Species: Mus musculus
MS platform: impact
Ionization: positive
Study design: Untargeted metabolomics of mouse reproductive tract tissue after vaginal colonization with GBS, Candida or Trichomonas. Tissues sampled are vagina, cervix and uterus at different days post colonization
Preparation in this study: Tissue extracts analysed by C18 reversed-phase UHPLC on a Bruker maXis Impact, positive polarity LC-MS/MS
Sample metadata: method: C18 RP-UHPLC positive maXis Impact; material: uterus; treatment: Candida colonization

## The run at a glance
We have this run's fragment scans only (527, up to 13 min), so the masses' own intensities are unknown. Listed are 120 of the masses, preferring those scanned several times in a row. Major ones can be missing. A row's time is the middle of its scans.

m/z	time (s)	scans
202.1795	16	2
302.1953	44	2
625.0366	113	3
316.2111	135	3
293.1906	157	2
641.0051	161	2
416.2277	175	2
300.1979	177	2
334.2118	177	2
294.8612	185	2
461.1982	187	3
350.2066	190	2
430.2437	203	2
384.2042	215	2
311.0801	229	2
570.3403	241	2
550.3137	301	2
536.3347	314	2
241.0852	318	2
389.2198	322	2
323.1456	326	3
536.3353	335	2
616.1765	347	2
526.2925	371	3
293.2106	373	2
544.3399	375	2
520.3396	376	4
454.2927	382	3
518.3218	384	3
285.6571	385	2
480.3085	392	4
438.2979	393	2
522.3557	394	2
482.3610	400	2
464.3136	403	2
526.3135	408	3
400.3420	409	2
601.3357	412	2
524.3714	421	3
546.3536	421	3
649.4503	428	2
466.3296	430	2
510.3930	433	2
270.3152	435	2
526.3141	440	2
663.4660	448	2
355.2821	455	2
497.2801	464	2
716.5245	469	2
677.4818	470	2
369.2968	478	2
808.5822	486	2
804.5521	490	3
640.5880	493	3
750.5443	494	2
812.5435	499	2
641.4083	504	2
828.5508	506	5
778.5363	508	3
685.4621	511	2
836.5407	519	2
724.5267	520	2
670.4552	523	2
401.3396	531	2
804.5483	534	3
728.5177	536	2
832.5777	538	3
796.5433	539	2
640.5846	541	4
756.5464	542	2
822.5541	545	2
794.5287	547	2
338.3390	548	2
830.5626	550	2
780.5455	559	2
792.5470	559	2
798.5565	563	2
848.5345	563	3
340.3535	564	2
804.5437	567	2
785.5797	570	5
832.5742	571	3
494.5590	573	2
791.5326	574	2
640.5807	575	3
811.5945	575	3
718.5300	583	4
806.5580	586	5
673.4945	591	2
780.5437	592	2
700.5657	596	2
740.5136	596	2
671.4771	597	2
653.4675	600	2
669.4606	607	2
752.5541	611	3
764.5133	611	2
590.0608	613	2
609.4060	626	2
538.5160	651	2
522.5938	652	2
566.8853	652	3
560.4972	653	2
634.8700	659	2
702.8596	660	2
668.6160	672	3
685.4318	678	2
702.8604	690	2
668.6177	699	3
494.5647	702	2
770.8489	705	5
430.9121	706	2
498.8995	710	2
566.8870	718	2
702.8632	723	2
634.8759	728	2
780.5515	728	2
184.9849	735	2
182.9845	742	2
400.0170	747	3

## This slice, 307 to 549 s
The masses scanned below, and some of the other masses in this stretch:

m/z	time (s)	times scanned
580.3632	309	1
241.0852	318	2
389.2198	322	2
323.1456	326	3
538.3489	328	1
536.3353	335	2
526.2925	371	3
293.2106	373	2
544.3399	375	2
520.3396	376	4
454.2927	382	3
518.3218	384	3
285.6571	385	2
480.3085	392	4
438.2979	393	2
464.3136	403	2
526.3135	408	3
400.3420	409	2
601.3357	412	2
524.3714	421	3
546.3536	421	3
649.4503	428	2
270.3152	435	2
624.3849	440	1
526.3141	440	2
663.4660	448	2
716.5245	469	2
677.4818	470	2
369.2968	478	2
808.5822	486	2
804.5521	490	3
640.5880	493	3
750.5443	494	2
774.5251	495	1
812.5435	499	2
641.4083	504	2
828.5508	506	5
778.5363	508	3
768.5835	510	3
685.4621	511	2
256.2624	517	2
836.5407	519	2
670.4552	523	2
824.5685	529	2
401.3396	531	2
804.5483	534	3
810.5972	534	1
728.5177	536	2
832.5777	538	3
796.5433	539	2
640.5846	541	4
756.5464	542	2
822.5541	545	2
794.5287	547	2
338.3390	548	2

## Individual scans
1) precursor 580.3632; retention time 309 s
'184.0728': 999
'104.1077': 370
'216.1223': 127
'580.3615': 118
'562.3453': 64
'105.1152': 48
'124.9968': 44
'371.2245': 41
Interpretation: C28H55NO9P+; most likely C28H54NO9P as [M+H]+. No structure assigned. Class: Glycerophospholipids.
Peak formulas, by exact mass: 104.1077 C5H14NO+; 216.1223 C10H18NO4+; 580.3615 C28H55NO9P+ (precursor)

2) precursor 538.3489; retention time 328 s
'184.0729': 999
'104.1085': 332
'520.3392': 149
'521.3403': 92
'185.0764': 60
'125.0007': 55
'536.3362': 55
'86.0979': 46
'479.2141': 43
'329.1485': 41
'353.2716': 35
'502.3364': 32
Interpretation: Probably LPC 18:1;O, C26H52NO8P, as [M+H]+.
Peak formulas, by exact mass: 125.0007 C2H6O4P+; 520.3392 C26H51NO7P+ (H2O lost)

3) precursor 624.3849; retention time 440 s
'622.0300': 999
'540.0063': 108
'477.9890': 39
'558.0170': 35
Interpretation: Ion formula probably C30H59NO10P+. This scan alone may not settle the call. Much of the strong signal is not assigned to this ion.

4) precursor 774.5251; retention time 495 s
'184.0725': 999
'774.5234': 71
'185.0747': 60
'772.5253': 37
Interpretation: Tentatively the lipid PS 35:2 (C41H76NO10P, [M+H]+).

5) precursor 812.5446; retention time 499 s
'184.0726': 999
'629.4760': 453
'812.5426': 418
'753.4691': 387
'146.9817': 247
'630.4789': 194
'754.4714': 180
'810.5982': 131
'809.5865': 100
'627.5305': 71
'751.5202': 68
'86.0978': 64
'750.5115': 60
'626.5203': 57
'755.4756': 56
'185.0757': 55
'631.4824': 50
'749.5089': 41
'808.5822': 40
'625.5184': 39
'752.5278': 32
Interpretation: Ion formula probably C42H80NNaO10P+.
Peak formulas, by exact mass: 146.9817 C2H5NaO4P+; 749.5089 C41H75NaO8P+ (CH5NO2 lost); 753.4691 C39H71NaO10P+ (C3H9N lost); 812.5426 C42H80NNaO10P+ (precursor)

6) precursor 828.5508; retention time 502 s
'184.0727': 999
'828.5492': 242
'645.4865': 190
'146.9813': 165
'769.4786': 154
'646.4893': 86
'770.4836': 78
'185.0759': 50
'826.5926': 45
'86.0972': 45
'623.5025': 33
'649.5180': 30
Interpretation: Ion formula probably C46H80NNaO8P+.
Peak formulas, by exact mass: 86.0972 C5H12N+; 146.9813 C2H5NaO4P+; 769.4786 C43H71NaO8P+ (C3H9N lost); 828.5492 C46H80NNaO8P+ (precursor)

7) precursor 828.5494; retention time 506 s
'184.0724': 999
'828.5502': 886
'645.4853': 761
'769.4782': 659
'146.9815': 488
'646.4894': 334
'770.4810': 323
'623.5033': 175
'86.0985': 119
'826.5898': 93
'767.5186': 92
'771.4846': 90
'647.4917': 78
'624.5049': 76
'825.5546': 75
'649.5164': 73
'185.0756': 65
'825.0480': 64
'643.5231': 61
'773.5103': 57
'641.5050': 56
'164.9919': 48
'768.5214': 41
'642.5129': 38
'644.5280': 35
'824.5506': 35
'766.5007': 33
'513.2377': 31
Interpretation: Ion formula probably C46H80NNaO8P+.
Peak formulas, by exact mass: 146.9815 C2H5NaO4P+; 164.9919 C2H7NaO5P+; 769.4782 C43H71NaO8P+ (C3H9N lost); 828.5502 C46H80NNaO8P+ (precursor)

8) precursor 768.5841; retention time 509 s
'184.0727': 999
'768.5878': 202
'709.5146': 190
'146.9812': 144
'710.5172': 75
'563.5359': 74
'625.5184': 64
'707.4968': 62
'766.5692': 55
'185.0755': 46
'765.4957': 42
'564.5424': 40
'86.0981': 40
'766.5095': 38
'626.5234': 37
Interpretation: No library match. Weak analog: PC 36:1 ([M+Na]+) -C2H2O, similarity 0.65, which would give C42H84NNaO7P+. Formula: undetermined.

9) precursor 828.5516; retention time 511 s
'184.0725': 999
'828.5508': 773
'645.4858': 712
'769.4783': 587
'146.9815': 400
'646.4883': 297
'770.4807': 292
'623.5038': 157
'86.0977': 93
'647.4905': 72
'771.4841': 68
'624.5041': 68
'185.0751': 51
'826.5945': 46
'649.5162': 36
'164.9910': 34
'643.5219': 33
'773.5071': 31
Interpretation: Ion formula probably C46H80NNaO8P+. Class: Glycerophospholipids.
Peak formulas, by exact mass: 146.9815 C2H5NaO4P+; 769.4783 C43H71NaO8P+ (C3H9N lost); 828.5508 C46H80NNaO8P+ (precursor)

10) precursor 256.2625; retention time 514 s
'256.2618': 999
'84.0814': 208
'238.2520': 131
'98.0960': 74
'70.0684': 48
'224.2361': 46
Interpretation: Tentatively the lipid SPB 16:1;O (C16H33NO, [M+H]+).
Peak formulas, by exact mass: 84.0814 C5H10N+; 98.0960 C6H12N+; 224.2361 C15H30N+ (CH4O lost); 238.2520 C16H32N+ (H2O lost); 256.2618 C16H34NO+ (precursor)

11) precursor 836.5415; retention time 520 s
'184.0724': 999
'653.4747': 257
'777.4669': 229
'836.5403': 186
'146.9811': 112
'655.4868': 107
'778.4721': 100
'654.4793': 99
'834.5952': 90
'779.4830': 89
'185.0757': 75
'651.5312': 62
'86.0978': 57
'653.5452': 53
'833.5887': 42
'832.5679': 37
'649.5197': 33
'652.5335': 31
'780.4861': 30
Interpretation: Probably PS 40:6, C46H78NO10P, as [M+H]+. This scan alone may not settle the call.
Peak formulas, by exact mass: 655.4868 C41H68O4P+; 777.4669 C43H70O10P+ (C3H9N lost); 779.4830 C43H72O10P+ (C3H7N lost); 836.5403 C46H79NO10P+ (precursor)

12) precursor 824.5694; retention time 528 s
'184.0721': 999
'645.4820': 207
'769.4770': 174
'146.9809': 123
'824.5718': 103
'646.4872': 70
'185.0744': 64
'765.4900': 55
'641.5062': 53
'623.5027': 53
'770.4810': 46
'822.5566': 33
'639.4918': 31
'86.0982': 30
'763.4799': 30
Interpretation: Tentatively the lipid PC 38:6;O (C46H80NO9P, [M+H]+). What was isolated is the M+2 isotope of that ion.

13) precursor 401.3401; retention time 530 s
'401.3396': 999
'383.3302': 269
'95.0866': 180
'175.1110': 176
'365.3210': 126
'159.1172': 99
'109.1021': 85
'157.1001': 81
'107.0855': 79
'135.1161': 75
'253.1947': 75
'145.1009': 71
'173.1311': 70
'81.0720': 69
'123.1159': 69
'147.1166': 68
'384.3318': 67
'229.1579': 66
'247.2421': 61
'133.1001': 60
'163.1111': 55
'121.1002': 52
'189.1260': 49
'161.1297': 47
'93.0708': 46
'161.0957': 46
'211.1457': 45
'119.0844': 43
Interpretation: C27H45O2+; most likely C27H44O2 as [M+H]+. No structure assigned. Class: Steroids and steroid derivatives.
Structure candidates for C27H44O2 [M+H]+, most likely first: CC(C)CCCC(C)C1CCC2C3CC(O)C4=CC(=O)CCC4(C)C3CCC12C, p=0.15; CC(C)CCCC(C)C1CCC2C3CCC45OC4C(=O)CCC5(C)C3CCC12C, p=0.08; CC(C)CCCC(C)C1CCC2C3C(O)CC4=CCC(=O)CC4(C)C3CCC12C, p=0.07; other, p=0.70
Peak formulas, by exact mass: 93.0708 C7H9+; 95.0866 C7H11+; 107.0855 C8H11+; 109.1021 C8H13+; 123.1159 C9H15+; 135.1161 C10H15+; 145.1009 C11H13+; 147.1166 C11H15+; 159.1172 C12H15+; 161.0957 C11H13O+; 163.1111 C11H15O+; 175.1110 C12H15O+; 229.1579 C16H21O+; 247.2421 C18H31+; 365.3210 C27H41+ (2 H2O lost); 383.3302 C27H43O+ (H2O lost); 401.3396 C27H45O2+ (precursor)

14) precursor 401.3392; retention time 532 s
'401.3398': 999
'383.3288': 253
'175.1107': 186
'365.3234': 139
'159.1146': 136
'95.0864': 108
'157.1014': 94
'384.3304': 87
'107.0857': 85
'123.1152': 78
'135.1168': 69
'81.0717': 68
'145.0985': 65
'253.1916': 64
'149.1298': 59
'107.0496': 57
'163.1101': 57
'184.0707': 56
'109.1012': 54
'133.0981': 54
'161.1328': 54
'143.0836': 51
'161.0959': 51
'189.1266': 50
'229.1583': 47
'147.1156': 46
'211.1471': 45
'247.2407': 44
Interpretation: The ion is C27H45O2+. This scan alone may not settle the call.

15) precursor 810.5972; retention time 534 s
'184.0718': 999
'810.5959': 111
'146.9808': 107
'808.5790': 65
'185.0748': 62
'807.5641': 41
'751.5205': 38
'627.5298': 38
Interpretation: The ion is C46H85NO8P+. This scan alone may not settle the call.

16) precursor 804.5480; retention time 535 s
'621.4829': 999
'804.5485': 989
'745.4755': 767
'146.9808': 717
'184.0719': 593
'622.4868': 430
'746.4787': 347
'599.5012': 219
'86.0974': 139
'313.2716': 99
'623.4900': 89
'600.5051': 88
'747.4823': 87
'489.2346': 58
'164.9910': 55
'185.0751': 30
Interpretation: Tentatively the lipid PC 36:4 (C44H80NO8P, [M+Na]+).
Peak formulas, by exact mass: 86.0974 C5H12N+; 146.9808 C2H5NaO4P+; 745.4755 C41H71NaO8P+ (C3H9N lost); 804.5485 C44H80NNaO8P+ (precursor)

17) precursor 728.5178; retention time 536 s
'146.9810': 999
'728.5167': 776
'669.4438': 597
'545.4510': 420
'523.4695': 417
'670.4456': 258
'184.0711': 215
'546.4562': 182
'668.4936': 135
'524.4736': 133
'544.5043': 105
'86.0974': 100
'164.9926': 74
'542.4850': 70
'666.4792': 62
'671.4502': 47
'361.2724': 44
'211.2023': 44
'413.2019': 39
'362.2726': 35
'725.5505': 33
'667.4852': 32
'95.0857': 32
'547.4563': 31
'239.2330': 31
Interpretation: C38H76NNaO8P+; most likely C38H76NO8P as [M+Na]+. No structure assigned.
Peak formulas, by exact mass: 86.0974 C5H12N+; 146.9810 C2H5NaO4P+; 164.9926 C2H7NaO5P+; 544.5043 C34H67NNaO2+; 666.4792 C36H70NNaO6P+ (C2H6O2 lost); 669.4438 C35H67NaO8P+ (C3H9N lost); 728.5167 C38H76NNaO8P+ (precursor)

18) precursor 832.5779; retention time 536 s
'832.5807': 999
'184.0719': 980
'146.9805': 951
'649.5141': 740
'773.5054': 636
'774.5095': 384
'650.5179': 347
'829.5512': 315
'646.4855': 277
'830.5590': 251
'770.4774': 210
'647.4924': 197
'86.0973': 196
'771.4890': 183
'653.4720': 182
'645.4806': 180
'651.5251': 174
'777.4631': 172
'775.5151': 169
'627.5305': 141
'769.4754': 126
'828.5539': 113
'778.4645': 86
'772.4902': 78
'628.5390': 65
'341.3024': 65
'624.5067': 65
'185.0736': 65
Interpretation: Ion formula probably C46H84NNaO8P+.
Peak formulas, by exact mass: 86.0973 C5H12N+; 624.5067 C35H72NNaO4P+; 773.5054 C43H75NaO8P+ (C3H9N lost); 774.5095 C42H74NNaO8P+ (C4H10 lost); 832.5807 C46H84NNaO8P+ (precursor)

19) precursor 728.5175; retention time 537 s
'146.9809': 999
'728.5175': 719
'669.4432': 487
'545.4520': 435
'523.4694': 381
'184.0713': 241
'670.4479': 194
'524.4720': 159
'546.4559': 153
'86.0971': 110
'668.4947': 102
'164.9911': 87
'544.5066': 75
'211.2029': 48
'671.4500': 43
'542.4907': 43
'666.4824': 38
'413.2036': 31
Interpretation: C38H76NNaO8P+; most likely C38H76NO8P as [M+Na]+. No structure assigned. Class: Glycerophospholipids.
Peak formulas, by exact mass: 86.0971 C5H12N+; 146.9809 C2H5NaO4P+; 545.4520 C33H62NaO4+; 669.4432 C35H67NaO8P+ (C3H9N lost); 728.5175 C38H76NNaO8P+ (precursor)

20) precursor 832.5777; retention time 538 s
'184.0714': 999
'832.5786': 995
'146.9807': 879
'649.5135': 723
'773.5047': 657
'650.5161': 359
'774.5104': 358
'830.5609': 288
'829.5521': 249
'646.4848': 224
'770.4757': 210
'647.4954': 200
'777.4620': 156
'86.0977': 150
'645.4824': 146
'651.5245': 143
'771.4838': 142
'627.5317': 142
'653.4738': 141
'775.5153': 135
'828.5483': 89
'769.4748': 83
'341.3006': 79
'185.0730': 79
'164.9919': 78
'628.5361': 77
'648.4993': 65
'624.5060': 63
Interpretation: Ion formula probably C46H84NNaO8P+.
Peak formulas, by exact mass: 164.9919 C2H7NaO5P+; 624.5060 C35H72NNaO4P+; 646.4848 C35H69NO7P+; 773.5047 C43H75NaO8P+ (C3H9N lost); 832.5786 C46H84NNaO8P+ (precursor)

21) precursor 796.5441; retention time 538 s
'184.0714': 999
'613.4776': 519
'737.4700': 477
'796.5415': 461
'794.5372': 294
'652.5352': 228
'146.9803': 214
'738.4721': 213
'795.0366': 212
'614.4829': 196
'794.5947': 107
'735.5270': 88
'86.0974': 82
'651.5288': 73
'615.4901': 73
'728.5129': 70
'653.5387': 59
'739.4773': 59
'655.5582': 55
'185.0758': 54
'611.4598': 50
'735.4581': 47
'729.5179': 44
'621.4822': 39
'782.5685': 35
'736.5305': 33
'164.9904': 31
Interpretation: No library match. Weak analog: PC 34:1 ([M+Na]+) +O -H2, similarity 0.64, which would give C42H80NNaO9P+. Formula: undetermined. Neutral losses: C3H9N to 737.4700. By mass alone: 86.0974 C5H12N+.

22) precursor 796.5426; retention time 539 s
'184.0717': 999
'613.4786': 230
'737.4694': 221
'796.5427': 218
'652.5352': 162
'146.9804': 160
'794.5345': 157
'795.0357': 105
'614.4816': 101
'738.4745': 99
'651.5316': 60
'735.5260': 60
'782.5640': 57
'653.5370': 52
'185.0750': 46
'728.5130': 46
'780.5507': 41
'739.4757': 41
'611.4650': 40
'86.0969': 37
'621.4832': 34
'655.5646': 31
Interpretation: Ion formula probably C42H80NNaO9P+. This ion alone may not settle the call.
Peak formulas, by exact mass: 146.9804 C3HNO6+•; 737.4694 C39H71NaO9P+ (C3H9N lost); 796.5427 C42H80NNaO9P+ (precursor)

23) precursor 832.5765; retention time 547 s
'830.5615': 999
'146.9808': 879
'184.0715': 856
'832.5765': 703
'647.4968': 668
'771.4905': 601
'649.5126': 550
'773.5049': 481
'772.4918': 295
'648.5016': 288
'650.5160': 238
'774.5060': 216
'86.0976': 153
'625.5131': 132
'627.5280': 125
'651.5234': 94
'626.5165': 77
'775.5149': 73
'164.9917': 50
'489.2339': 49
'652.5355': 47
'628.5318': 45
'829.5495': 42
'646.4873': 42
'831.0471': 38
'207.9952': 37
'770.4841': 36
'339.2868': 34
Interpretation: Tentatively the lipid PC 38:5 (C46H82NO8P, [M+Na]+). What was isolated is the M+2 isotope of that ion.

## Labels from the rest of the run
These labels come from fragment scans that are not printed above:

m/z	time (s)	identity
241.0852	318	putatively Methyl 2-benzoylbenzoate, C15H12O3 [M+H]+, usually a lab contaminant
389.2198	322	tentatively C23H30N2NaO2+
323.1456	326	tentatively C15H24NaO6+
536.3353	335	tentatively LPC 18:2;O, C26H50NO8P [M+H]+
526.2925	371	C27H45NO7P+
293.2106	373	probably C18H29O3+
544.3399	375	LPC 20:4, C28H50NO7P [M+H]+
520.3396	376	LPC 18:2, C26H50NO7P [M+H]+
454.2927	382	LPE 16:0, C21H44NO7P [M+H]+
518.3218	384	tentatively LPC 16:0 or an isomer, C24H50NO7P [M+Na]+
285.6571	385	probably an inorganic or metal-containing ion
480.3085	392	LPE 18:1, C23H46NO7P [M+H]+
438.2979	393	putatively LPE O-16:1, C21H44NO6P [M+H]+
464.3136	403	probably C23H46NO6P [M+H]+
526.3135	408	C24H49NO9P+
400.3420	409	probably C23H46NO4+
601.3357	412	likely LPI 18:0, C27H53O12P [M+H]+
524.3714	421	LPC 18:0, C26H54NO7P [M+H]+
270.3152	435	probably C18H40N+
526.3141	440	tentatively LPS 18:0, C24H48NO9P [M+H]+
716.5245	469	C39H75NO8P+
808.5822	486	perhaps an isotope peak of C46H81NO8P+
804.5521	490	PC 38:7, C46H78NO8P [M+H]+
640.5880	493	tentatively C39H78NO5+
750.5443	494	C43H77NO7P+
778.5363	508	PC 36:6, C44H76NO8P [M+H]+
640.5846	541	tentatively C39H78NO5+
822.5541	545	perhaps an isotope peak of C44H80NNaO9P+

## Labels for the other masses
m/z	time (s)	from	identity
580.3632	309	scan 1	probably C28H54NO9P [M+H]+
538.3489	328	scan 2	likely LPC 18:1;O, C26H52NO8P [M+H]+
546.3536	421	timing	probably [M+Na]+ of the molecule that gives 524.3714 (LPC 18:0)
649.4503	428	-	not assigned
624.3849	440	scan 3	tentatively C30H59NO10P+ (the spectrum may be mixed)
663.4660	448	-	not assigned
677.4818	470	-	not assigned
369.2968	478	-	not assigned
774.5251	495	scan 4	tentatively PS 35:2, C41H76NO10P [M+H]+
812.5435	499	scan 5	tentatively C42H80NNaO10P+
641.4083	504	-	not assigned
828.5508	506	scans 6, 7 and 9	tentatively C46H80NNaO8P+
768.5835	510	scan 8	not assigned
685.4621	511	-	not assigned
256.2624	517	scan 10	tentatively SPB 16:1;O, C16H33NO [M+H]+
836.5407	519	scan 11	likely PS 40:6, C46H78NO10P [M+H]+
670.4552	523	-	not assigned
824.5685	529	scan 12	perhaps an isotope peak of C46H81NO9P+
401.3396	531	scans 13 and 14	probably C27H44O2 [M+H]+
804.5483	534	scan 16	tentatively PC 36:4, C44H80NO8P [M+Na]+
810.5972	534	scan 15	probably C46H85NO8P+
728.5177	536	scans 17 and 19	probably C38H76NO8P [M+Na]+
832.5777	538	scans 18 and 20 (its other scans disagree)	tentatively C46H84NNaO8P+
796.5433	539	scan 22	tentatively C42H80NNaO9P+
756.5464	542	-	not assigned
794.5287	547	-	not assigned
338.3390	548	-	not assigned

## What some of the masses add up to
- At 421 s, 2 masses probably come from one molecule, LPC 18:0 (C26H54NO7P): 524.3714 [M+H]+ and 546.3536 [M+Na]+.